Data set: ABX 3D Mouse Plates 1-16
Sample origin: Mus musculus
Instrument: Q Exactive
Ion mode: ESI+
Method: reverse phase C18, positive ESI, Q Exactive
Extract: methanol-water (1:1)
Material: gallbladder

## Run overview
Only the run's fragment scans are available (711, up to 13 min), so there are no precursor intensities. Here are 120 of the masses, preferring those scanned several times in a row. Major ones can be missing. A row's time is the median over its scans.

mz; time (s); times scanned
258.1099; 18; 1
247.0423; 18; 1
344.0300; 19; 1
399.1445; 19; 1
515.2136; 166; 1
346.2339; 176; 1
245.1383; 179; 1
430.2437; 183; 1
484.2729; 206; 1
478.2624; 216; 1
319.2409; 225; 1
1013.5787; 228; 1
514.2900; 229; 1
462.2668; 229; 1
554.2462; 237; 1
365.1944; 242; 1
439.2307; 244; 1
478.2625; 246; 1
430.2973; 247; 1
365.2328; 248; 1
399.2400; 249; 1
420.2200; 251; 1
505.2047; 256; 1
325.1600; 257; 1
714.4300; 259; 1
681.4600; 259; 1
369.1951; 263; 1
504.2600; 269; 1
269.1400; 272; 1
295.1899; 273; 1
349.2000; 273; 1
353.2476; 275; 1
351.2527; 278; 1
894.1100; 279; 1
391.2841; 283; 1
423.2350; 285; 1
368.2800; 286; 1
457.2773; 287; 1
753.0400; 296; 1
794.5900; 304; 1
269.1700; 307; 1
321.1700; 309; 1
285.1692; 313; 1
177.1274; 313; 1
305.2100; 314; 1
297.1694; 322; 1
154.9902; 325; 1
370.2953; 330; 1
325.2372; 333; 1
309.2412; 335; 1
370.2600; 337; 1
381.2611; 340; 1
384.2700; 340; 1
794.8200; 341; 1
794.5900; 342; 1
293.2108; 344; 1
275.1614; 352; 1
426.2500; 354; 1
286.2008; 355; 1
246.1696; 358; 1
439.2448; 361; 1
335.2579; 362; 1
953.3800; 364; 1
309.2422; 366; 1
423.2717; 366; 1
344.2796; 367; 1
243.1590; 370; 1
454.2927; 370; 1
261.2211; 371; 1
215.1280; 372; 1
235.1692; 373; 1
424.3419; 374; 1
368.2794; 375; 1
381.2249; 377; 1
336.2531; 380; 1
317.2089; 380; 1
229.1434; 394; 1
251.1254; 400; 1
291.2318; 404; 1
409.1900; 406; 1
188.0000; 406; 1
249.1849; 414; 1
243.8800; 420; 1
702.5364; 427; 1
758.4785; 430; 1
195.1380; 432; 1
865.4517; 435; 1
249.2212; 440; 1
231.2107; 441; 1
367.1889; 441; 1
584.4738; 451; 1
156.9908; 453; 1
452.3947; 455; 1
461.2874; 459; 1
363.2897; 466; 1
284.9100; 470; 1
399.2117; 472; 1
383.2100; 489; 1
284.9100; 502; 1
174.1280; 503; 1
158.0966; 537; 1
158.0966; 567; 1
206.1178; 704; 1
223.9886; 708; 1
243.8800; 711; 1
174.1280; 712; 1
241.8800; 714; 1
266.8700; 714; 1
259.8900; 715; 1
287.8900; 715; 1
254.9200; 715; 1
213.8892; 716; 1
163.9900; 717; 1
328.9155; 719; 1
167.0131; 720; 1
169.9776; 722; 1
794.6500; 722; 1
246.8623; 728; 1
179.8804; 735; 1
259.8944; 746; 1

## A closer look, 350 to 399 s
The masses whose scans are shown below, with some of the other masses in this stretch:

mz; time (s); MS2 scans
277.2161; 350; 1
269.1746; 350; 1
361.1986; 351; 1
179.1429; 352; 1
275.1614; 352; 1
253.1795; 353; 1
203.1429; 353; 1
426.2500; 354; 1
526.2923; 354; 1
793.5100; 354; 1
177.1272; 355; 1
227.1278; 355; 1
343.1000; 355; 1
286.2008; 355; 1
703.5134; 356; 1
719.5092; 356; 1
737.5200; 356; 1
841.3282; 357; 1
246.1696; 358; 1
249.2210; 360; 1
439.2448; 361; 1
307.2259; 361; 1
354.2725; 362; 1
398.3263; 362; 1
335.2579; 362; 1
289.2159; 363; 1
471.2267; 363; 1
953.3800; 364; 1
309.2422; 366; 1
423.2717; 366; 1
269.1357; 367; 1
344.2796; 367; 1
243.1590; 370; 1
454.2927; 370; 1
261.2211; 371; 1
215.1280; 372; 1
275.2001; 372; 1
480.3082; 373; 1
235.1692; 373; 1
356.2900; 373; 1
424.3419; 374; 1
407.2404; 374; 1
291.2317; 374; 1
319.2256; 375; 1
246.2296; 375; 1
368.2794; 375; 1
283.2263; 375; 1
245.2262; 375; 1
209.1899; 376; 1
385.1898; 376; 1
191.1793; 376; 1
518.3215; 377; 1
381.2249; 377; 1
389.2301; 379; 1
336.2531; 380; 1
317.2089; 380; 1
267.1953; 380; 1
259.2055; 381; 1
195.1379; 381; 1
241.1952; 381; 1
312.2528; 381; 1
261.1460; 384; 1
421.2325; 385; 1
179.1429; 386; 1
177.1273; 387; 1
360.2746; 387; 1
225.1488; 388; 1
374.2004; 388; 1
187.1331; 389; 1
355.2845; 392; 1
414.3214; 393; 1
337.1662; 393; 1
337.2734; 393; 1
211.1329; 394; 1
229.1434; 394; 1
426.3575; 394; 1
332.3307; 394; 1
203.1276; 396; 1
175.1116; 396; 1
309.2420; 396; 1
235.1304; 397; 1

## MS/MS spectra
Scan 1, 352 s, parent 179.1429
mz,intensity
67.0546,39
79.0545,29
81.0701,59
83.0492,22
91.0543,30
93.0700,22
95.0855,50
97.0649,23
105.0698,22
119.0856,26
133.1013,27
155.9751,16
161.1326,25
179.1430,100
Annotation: The ion is C12H19O+. Estimated probability 0.99.
Fragment ions: 67.0546 C5H7+; 79.0545 C6H7+; 81.0701 C6H9+; 83.0492 C5H7O+; 91.0543 C7H7+; 93.0700 C7H9+; 95.0855 C7H11+; 97.0649 C6H9O+; 105.0698 C8H9+; 119.0856 C9H11+; 133.1013 C10H13+; 161.1326 C12H17+; 179.1430 C12H19O+ (precursor)

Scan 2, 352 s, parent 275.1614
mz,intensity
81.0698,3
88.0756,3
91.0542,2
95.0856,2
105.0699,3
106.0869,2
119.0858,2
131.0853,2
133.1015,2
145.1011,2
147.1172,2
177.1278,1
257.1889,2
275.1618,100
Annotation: Best ion formula, uncertain: C15H24NaO3+. Another ion of the same compound would help confirm this. Estimated probability 0.87.
Fragment ions: 81.0698 C6H9+; 91.0542 C7H7+; 95.0856 C7H11+; 105.0699 C8H9+; 119.0858 C9H11+; 131.0853 C10H11+; 133.1015 C10H13+; 145.1011 C11H13+; 147.1172 C11H15+; 177.1278 C12H17O+; 275.1618 C15H24NaO3+ (precursor)

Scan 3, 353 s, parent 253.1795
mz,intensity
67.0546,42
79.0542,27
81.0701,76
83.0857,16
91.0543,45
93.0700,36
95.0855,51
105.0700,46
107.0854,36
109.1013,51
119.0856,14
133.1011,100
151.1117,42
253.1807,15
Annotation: The ion is C15H25O3+. Estimated probability 1.00.
Fragment ions: 67.0546 C5H7+; 79.0542 C6H7+; 81.0701 C6H9+; 83.0857 C6H11+; 91.0543 C7H7+; 93.0700 C7H9+; 95.0855 C7H11+; 105.0700 C8H9+; 107.0854 C8H11+; 109.1013 C8H13+; 119.0856 C9H11+; 133.1011 C10H13+; 151.1117 C10H15O+; 253.1807 C15H25O3+ (precursor)

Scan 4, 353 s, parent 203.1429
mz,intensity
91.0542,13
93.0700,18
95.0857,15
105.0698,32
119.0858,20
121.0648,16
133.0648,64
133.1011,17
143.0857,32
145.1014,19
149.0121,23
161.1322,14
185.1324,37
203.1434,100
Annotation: The ion is C14H19O+. Estimated probability 1.00.
Fragment ions: 91.0542 C7H7+; 93.0700 C7H9+; 95.0857 C7H11+; 105.0698 C8H9+; 119.0858 C9H11+; 121.0648 C8H9O+; 133.0648 C9H9O+; 133.1011 C10H13+; 143.0857 C11H11+; 145.1014 C11H13+; 161.1322 C12H17+; 185.1324 C14H17+; 203.1434 C14H19O+ (precursor)

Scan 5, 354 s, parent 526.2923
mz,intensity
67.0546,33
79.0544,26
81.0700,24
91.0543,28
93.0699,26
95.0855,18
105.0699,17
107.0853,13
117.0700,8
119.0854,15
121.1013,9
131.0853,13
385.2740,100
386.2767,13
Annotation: Level 3: LPE 22:6 | C27H44NO7P | [M+H]+.
Fragment ions: 67.0546 C5H7+; 79.0544 C6H7+; 81.0700 C6H9+; 91.0543 C7H7+; 93.0699 C7H9+; 95.0855 C7H11+; 105.0699 C8H9+; 107.0853 C8H11+; 117.0700 C9H9+; 119.0854 C9H11+; 121.1013 C9H13+; 131.0853 C10H11+; 385.2740 C25H37O3+

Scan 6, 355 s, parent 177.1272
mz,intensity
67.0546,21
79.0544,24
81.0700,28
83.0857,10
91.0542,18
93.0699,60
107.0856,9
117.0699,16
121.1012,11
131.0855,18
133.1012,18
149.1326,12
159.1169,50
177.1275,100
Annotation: The ion is C12H17O+. Estimated probability 1.00.
Fragment ions: 67.0546 C5H7+; 79.0544 C6H7+; 81.0700 C6H9+; 83.0857 C6H11+; 91.0542 C7H7+; 93.0699 C7H9+; 107.0856 C8H11+; 117.0699 C9H9+; 121.1012 C9H13+; 131.0855 C10H11+; 133.1012 C10H13+; 149.1326 C11H17+; 159.1169 C12H15+; 177.1275 C12H17O+ (precursor)

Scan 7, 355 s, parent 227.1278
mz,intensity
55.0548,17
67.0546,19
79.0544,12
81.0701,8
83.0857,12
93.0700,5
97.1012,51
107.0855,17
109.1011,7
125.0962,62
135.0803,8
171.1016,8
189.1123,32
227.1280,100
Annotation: The ion is C12H19O4+. Estimated probability 1.00.
Fragment ions: 55.0548 C4H7+; 67.0546 C5H7+; 79.0544 C6H7+; 81.0701 C6H9+; 83.0857 C6H11+; 93.0700 C7H9+; 97.1012 C7H13+; 107.0855 C8H11+; 109.1011 C8H13+; 125.0962 C8H13O+; 135.0803 C9H11O+; 171.1016 C9H15O3+; 189.1123 C9H17O4+; 227.1280 C12H19O4+ (precursor)

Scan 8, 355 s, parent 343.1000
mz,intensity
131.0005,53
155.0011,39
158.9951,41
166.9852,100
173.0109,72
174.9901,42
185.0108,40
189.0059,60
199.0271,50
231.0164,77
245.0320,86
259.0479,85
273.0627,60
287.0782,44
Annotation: Reads as metal adduct ion. Estimated probability 0.53.

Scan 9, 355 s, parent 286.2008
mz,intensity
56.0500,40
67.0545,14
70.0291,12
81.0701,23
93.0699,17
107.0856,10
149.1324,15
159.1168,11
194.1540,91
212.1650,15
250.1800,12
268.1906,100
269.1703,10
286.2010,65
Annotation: The ion is C15H28NO4+. Estimated probability 0.99.
Fragment ions: 56.0500 C3H6N+; 67.0545 C5H7+; 70.0291 C3H4NO+; 81.0701 C6H9+; 93.0699 C7H9+; 107.0856 C8H11+; 149.1324 C11H17+; 159.1168 C12H15+; 194.1540 C12H20NO+; 212.1650 C12H22NO2+; 250.1800 C15H24NO2+; 268.1906 C15H26NO3+; 286.2010 C15H28NO4+ (precursor)

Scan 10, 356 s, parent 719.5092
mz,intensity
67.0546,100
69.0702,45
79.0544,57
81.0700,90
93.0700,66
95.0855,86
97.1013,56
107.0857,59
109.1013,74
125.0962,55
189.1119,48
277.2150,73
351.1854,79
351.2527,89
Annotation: Best ion formula, uncertain: C42H71O9+. Another ion of the same compound would help confirm this. Estimated probability 0.87.
Fragment ions: 67.0546 C5H7+; 69.0702 C5H9+; 79.0544 C6H7+; 81.0700 C6H9+; 93.0700 C7H9+; 95.0855 C7H11+; 97.1013 C7H13+; 107.0857 C8H11+; 109.1013 C8H13+; 125.0962 C8H13O+; 189.1119 C9H17O4+; 351.2527 C21H35O4+

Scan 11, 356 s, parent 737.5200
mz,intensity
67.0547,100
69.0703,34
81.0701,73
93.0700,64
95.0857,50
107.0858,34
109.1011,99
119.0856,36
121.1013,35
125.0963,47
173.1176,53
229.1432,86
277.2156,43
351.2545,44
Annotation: The ion is C42H73O10+. Estimated probability 0.93.
Fragment ions: 67.0547 C5H7+; 69.0703 C5H9+; 81.0701 C6H9+; 93.0700 C7H9+; 95.0857 C7H11+; 107.0858 C8H11+; 109.1011 C8H13+; 119.0856 C9H11+; 121.1013 C9H13+; 125.0963 C8H13O+; 173.1176 C9H17O3+; 229.1432 C12H21O4+; 277.2156 C18H29O2+; 351.2545 C21H35O4+

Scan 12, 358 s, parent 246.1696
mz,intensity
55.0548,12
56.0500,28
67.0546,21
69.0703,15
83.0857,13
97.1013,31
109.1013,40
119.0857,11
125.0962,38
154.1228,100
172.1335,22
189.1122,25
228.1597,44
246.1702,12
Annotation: The ion is C12H24NO4+. Estimated probability 1.00.
Fragment ions: 55.0548 C4H7+; 56.0500 C3H6N+; 67.0546 C5H7+; 69.0703 C5H9+; 83.0857 C6H11+; 97.1013 C7H13+; 109.1013 C8H13+; 119.0857 C9H11+; 125.0962 C8H13O+; 154.1228 C9H16NO+; 172.1335 C9H18NO2+; 189.1122 C9H17O4+; 228.1597 C12H22NO3+; 246.1702 C12H24NO4+ (precursor)

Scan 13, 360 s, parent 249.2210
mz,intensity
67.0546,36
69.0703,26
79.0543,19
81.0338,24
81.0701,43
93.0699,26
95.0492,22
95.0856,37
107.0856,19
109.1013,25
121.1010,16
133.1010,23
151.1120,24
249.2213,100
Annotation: The ion is C17H29O+. Estimated probability 1.00.
Fragment ions: 67.0546 C5H7+; 69.0703 C5H9+; 79.0543 C6H7+; 81.0338 C5H5O+; 81.0701 C6H9+; 93.0699 C7H9+; 95.0492 C6H7O+; 95.0856 C7H11+; 107.0856 C8H11+; 109.1013 C8H13+; 121.1010 C9H13+; 133.1010 C10H13+; 151.1120 C10H15O+; 249.2213 C17H29O+ (precursor)

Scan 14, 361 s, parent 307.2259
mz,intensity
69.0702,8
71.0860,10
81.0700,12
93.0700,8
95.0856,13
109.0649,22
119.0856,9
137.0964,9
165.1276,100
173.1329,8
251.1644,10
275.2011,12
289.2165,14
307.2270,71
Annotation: The ion is C19H31O3+. Estimated probability 1.00.
Fragment ions: 69.0702 C5H9+; 71.0860 C5H11+; 81.0700 C6H9+; 93.0700 C7H9+; 95.0856 C7H11+; 109.0649 C7H9O+; 119.0856 C9H11+; 137.0964 C9H13O+; 165.1276 C11H17O+; 173.1329 C13H17+; 251.1644 C15H23O3+; 275.2011 C18H27O2+; 289.2165 C19H29O2+; 307.2270 C19H31O3+ (precursor)
Ranked candidates for C19H30O3 [M+H]+: 9-(3-methyl-5-pentylfuran-2-yl)non-8-enoic acid, CCCCCc1cc(C)c(C=CCCCCCCC(=O)O)o1: 0.17; something else: 0.83

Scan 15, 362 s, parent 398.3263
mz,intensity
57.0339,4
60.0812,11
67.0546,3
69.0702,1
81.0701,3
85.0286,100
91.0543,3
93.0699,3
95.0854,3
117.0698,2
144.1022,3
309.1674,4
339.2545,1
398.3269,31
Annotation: acylcarnitine; CAR 16:1; C23H43NO4; [M+H]+.
Fragment ions: 57.0339 C3H5O+; 60.0812 C3H10N+; 85.0286 C4H5O2+; 398.3269 C23H44NO4+ (precursor)

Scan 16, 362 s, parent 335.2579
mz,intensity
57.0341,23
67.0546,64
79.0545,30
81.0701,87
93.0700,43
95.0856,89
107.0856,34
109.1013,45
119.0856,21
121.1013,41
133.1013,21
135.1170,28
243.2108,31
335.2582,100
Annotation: The ion is C21H35O3+. Estimated probability 1.00.
Fragment ions: 57.0341 C3H5O+; 67.0546 C5H7+; 79.0545 C6H7+; 81.0701 C6H9+; 93.0700 C7H9+; 95.0856 C7H11+; 107.0856 C8H11+; 109.1013 C8H13+; 119.0856 C9H11+; 121.1013 C9H13+; 133.1013 C10H13+; 135.1170 C10H15+; 243.2108 C18H27+; 335.2582 C21H35O3+ (precursor)

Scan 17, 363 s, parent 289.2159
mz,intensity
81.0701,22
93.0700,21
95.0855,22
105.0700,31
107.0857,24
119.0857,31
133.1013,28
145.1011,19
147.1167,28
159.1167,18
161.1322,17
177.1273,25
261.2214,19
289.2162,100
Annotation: The ion is C19H29O2+. Estimated probability 1.00.
Fragment ions: 81.0701 C6H9+; 93.0700 C7H9+; 95.0855 C7H11+; 105.0700 C8H9+; 107.0857 C8H11+; 119.0857 C9H11+; 133.1013 C10H13+; 145.1011 C11H13+; 147.1167 C11H15+; 159.1167 C12H15+; 161.1322 C12H17+; 177.1273 C12H17O+; 261.2214 C18H29O+; 289.2162 C19H29O2+ (precursor)

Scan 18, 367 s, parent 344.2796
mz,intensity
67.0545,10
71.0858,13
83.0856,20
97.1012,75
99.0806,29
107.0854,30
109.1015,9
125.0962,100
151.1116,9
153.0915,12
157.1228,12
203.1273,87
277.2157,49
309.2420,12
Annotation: The ion is C19H38NO4+. Estimated probability 0.97.
Fragment ions: 67.0545 C5H7+; 71.0858 C5H11+; 83.0856 C6H11+; 97.1012 C7H13+; 99.0806 C6H11O+; 107.0854 C8H11+; 109.1015 C8H13+; 125.0962 C8H13O+; 151.1116 C10H15O+; 153.0915 C9H13O2+; 157.1228 C9H17O2+; 203.1273 C10H19O4+; 277.2157 C18H29O2+; 309.2420 C19H33O3+

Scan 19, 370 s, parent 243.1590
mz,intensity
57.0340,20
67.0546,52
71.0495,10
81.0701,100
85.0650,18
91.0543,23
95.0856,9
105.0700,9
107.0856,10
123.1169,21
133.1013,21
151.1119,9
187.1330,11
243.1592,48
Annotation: The ion is C13H23O4+. Estimated probability 1.00.
Fragment ions: 57.0340 C3H5O+; 67.0546 C5H7+; 71.0495 C4H7O+; 81.0701 C6H9+; 85.0650 C5H9O+; 91.0543 C7H7+; 95.0856 C7H11+; 105.0700 C8H9+; 107.0856 C8H11+; 123.1169 C9H15+; 133.1013 C10H13+; 151.1119 C10H15O+; 187.1330 C10H19O3+; 243.1592 C13H23O4+ (precursor)
Ranked candidates for C13H22O4 [M+H]+: O=C(CCCCCCCC1CO1)OCC1CO1 (in silico): 0.08; something else: 0.92

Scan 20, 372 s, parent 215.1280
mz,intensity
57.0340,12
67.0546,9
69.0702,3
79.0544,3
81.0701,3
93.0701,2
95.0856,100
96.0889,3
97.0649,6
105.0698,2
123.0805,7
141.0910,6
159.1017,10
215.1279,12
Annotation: C11H19O4+; most likely C11H18O4 as [M+H]+. No structure assigned. Estimated probability 0.89.
Fragment ions: 57.0340 C3H5O+; 67.0546 C5H7+; 95.0856 C7H11+; 97.0649 C6H9O+; 123.0805 C8H11O+; 141.0910 C8H13O2+; 159.1017 C8H15O3+; 215.1279 C11H19O4+ (precursor)

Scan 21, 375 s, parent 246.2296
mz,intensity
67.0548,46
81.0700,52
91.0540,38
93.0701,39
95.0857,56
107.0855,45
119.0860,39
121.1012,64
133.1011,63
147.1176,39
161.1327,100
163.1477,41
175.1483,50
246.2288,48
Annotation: Best ion formula, uncertain: C18H29+. The selected precursor is its M+1 isotope peak. Estimated probability 0.84.

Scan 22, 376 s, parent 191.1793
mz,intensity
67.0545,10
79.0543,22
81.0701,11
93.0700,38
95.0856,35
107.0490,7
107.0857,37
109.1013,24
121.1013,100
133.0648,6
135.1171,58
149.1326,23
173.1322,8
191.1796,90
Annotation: The ion is C14H23+. Estimated probability 1.00.
Fragment ions: 67.0545 C5H7+; 79.0543 C6H7+; 81.0701 C6H9+; 93.0700 C7H9+; 95.0856 C7H11+; 107.0857 C8H11+; 109.1013 C8H13+; 121.1013 C9H13+; 135.1171 C10H15+; 149.1326 C11H17+; 191.1796 C14H23+ (precursor)

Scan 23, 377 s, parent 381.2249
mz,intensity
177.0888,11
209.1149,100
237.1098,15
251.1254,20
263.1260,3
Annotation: Best ion formula, uncertain: C19H34NaO6+. Estimated probability 0.81.
Fragment ions: 177.0888 C9H14NaO2+; 209.1149 C10H18NaO3+; 237.1098 C11H18NaO4+; 251.1254 C12H20NaO4+

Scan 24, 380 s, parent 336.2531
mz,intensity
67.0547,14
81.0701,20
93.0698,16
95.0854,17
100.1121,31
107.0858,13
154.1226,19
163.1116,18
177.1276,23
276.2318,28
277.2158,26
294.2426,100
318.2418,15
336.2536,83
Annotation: The ion is C20H34NO3+. Estimated probability 0.99.
Fragment ions: 67.0547 C5H7+; 81.0701 C6H9+; 93.0698 C7H9+; 95.0854 C7H11+; 100.1121 C6H14N+; 107.0858 C8H11+; 154.1226 C9H16NO+; 163.1116 C11H15O+; 177.1276 C12H17O+; 276.2318 C18H30NO+; 277.2158 C18H29O2+; 294.2426 C18H32NO2+; 336.2536 C20H34NO3+ (precursor)

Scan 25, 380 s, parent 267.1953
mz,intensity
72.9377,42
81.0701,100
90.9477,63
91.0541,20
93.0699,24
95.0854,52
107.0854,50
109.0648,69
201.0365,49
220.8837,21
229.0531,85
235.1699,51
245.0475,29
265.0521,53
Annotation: The ion is C16H27O3+. Estimated probability 0.97.
Fragment ions: 81.0701 C6H9+; 91.0541 C7H7+; 93.0699 C7H9+; 95.0854 C7H11+; 107.0854 C8H11+; 109.0648 C7H9O+; 235.1699 C15H23O2+
Ranked candidates for C16H26O3 [M+H]+: COC1CCC(C)=CCC(C)(C)C=CC(=O)C1CO: 0.10; C=C(CCC(=O)OC)C1CC(C)(C)C1CCC(C)=O: 0.08; Juvenile hormone II acid, CCC1(C)OC1CCC(C)=CCCC(C)=CC(=O)O: 0.07; CCC(=CCCC(C)=CC(=O)O)CCC1OC1(C)C: 0.06; something else: 0.69

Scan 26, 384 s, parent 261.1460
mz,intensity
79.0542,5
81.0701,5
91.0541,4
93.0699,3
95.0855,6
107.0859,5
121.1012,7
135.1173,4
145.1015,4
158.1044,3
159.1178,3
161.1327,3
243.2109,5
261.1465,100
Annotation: The ion is C14H22NaO3+. Another ion of the same compound would help confirm this. Estimated probability 0.92.
Fragment ions: 79.0542 C6H7+; 81.0701 C6H9+; 91.0541 C7H7+; 93.0699 C7H9+; 95.0855 C7H11+; 107.0859 C8H11+; 121.1012 C9H13+; 135.1173 C10H15+; 145.1015 C11H13+; 159.1178 C12H15+; 161.1327 C12H17+; 261.1465 C14H22NaO3+ (precursor)

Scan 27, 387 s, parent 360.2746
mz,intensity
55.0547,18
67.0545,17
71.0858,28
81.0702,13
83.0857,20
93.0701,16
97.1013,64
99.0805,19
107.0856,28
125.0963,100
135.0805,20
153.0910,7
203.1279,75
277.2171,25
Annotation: Best ion formula, uncertain: C19H38NO5+. Estimated probability 0.89.
Fragment ions: 55.0547 C4H7+; 67.0545 C5H7+; 71.0858 C5H11+; 81.0702 C6H9+; 83.0857 C6H11+; 93.0701 C7H9+; 97.1013 C7H13+; 99.0805 C6H11O+; 107.0856 C8H11+; 125.0963 C8H13O+; 135.0805 C9H11O+; 153.0910 C9H13O2+; 203.1279 C10H19O4+; 277.2171 C18H29O2+

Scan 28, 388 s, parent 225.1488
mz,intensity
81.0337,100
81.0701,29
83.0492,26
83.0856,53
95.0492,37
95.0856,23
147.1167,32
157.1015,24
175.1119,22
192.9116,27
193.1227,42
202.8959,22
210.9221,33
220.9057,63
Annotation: C13H21O3+; most likely C13H20O3 as [M+H]+. No structure assigned. Estimated probability 0.99.
Fragment ions: 81.0337 C5H5O+; 81.0701 C6H9+; 83.0492 C5H7O+; 83.0856 C6H11+; 95.0492 C6H7O+; 95.0856 C7H11+; 147.1167 C11H15+; 157.1015 C12H13+; 175.1119 C12H15O+; 193.1227 C12H17O2+
Ranked candidates for C13H20O3 [M+H]+: methyl 8-(furan-2-yl)octanoate, COC(=O)CCCCCCCc1ccco1: 0.46; 1-(furan-2-yl)-6-methoxy-6-methylheptan-3-one, COC(C)(C)CCC(=O)CCc1ccco1: 0.04; something else: 0.50

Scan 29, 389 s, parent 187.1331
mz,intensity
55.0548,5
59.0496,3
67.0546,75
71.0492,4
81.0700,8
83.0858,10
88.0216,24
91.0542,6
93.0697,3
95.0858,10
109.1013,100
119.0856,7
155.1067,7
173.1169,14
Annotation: C10H19O3+; most likely C10H18O3 as [M+H]+. No structure assigned. Estimated probability 0.98.
Fragment ions: 55.0548 C4H7+; 67.0546 C5H7+; 71.0492 C4H7O+; 81.0700 C6H9+; 83.0858 C6H11+; 91.0542 C7H7+; 95.0858 C7H11+; 109.1013 C8H13+; 119.0856 C9H11+; 155.1067 C9H15O2+; 173.1169 C9H17O3+
Ranked candidates for C10H18O3 [M+H]+: Methyl 9-oxononanoate, COC(=O)CCCCCCCC=O: 0.33; something else: 0.67

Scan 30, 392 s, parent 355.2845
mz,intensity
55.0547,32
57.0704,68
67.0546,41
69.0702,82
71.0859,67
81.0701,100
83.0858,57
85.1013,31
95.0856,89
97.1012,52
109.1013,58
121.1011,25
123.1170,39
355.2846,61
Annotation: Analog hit: MG 18:1 | [M+H-H2O]+ | delta +15.9949 | +O. That gives C21H39O4+. Most simply an extra oxygen (hydroxylated or oxidized form), position undetermined. The scaffold is a hypothesis.
Fragment ions: 55.0547 C4H7+; 57.0704 C4H9+; 67.0546 C5H7+; 69.0702 C5H9+; 71.0859 C5H11+; 81.0701 C6H9+; 83.0858 C6H11+; 85.1013 C6H13+; 95.0856 C7H11+; 97.1012 C7H13+; 109.1013 C8H13+; 121.1011 C9H13+; 123.1170 C9H15+; 355.2846 C21H39O4+ (precursor)

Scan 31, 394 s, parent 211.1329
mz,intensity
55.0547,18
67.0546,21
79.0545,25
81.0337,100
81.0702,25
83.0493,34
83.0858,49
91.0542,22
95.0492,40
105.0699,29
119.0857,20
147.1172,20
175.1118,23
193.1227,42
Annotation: The ion is C12H19O3+. Estimated probability 1.00.
Fragment ions: 55.0547 C4H7+; 67.0546 C5H7+; 79.0545 C6H7+; 81.0337 C5H5O+; 81.0702 C6H9+; 83.0493 C5H7O+; 83.0858 C6H11+; 91.0542 C7H7+; 95.0492 C6H7O+; 105.0699 C8H9+; 119.0857 C9H11+; 147.1172 C11H15+; 175.1118 C12H15O+; 193.1227 C12H17O2+
Ranked candidates for C12H18O3 [M+H]+: 2-furan-octanoic acid, O=C(O)CCCCCCCc1ccco1: 0.29; something else: 0.71

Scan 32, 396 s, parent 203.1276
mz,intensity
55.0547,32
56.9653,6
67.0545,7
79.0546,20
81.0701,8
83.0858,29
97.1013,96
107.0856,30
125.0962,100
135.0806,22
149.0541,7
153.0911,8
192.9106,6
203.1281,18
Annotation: C10H19O4+; most likely C10H18O4 as [M+H]+. No structure assigned. Estimated probability 0.97.
Fragment ions: 55.0547 C4H7+; 67.0545 C5H7+; 79.0546 C6H7+; 81.0701 C6H9+; 83.0858 C6H11+; 97.1013 C7H13+; 107.0856 C8H11+; 125.0962 C8H13O+; 135.0806 C9H11O+; 153.0911 C9H13O2+; 203.1281 C10H19O4+ (precursor)
Ranked candidates for C10H18O4 [M+H]+: COC(=O)CCCCCCCC(=O)O: 0.51; Sebacic acid, O=C(O)CCCCCCCCC(=O)O: 0.09; something else: 0.40

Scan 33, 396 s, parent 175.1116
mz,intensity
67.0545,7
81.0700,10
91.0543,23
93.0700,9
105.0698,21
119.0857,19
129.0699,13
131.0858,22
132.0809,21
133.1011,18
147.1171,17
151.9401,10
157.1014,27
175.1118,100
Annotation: The ion is C12H15O+. May be an in-source fragment. Estimated probability 1.00.
Fragment ions: 67.0545 C5H7+; 81.0700 C6H9+; 91.0543 C7H7+; 93.0700 C7H9+; 105.0698 C8H9+; 119.0857 C9H11+; 129.0699 C10H9+; 131.0858 C10H11+; 133.1011 C10H13+; 147.1171 C11H15+; 157.1014 C12H13+; 175.1118 C12H15O+ (precursor)

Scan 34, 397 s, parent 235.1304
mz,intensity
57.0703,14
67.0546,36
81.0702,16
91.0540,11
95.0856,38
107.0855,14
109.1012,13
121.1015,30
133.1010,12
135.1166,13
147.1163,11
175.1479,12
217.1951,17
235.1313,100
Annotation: Best ion formula, uncertain: C12H20NaO3+. The call may need more than this one scan. Estimated probability 0.79.
Fragment ions: 57.0703 C4H9+; 67.0546 C5H7+; 81.0702 C6H9+; 91.0540 C7H7+; 95.0856 C7H11+; 107.0855 C8H11+; 109.1012 C8H13+; 121.1015 C9H13+; 133.1010 C10H13+; 135.1166 C10H15+; 147.1163 C11H15+; 235.1313 C12H20NaO3+ (precursor)
Ranked candidates for C12H20O3 [M+Na]+: Dihydrojasmonic Acid, CCCCCC1C(=O)CCC1CC(=O)O: 0.21; something else: 0.79

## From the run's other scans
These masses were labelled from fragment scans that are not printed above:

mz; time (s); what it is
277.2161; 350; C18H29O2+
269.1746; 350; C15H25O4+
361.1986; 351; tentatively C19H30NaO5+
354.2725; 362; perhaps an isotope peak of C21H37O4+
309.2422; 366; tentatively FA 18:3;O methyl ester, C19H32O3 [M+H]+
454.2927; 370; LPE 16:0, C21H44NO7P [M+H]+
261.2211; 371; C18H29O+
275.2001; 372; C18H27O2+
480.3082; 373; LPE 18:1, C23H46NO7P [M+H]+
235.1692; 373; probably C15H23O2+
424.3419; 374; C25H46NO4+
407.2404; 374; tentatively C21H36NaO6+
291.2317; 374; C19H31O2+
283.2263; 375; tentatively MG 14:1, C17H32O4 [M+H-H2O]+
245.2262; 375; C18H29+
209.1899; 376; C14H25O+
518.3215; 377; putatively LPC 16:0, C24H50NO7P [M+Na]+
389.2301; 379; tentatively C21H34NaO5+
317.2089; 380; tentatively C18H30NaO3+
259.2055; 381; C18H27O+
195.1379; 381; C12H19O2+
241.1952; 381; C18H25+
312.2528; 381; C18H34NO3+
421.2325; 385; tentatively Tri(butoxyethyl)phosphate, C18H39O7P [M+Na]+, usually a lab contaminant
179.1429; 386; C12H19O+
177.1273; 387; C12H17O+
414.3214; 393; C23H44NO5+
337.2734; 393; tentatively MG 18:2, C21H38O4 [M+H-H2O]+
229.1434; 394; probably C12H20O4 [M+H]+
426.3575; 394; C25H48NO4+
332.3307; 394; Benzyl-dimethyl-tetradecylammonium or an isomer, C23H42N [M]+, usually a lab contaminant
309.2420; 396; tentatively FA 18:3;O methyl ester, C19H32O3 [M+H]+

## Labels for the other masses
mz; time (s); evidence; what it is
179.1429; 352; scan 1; C12H19O+
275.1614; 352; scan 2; tentatively C15H24NaO3+
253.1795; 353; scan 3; C15H25O3+
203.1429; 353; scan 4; C14H19O+
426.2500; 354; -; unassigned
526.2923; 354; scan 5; LPE 22:6, C27H44NO7P [M+H]+
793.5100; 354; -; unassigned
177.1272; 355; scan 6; C12H17O+
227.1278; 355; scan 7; C12H19O4+
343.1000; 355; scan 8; probably a metal adduct ion
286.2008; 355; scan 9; C15H28NO4+
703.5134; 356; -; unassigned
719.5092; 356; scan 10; tentatively C42H71O9+
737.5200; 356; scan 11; C42H73O10+
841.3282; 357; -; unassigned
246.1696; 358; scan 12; C12H24NO4+
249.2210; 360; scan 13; C17H29O+
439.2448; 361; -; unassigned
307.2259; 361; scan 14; C19H31O3+
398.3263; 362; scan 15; CAR 16:1, C23H43NO4 [M+H]+
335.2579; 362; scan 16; C21H35O3+
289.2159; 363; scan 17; C19H29O2+
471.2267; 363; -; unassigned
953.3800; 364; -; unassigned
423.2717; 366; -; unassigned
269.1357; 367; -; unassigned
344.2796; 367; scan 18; C19H38NO4+
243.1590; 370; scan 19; C13H23O4+
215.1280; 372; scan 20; probably C11H18O4 [M+H]+
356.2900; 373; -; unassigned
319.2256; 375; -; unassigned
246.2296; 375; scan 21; perhaps an isotope peak of C18H29+
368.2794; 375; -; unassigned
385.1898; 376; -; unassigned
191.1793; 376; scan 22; C14H23+
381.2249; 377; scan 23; tentatively C19H34NaO6+
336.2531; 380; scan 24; C20H34NO3+
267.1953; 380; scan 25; C16H27O3+
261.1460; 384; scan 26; probably C14H22NaO3+
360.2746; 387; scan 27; tentatively C19H38NO5+
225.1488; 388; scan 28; probably C13H20O3 [M+H]+
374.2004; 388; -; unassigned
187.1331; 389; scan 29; probably C10H18O3 [M+H]+
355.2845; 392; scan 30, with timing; probably [M+H]+ of the molecule that gives 337.2734 (tentatively MG 18:2)
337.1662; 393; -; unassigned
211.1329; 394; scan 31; C12H19O3+
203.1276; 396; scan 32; probably C10H18O4 [M+H]+
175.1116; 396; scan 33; C12H15O+
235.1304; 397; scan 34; tentatively C12H20NaO3+

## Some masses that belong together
- At 393 s, 2 masses probably come from one molecule, tentatively MG 18:2 (C21H38O4): 337.2734 [M+H-H2O]+ and 355.2845 [M+H]+.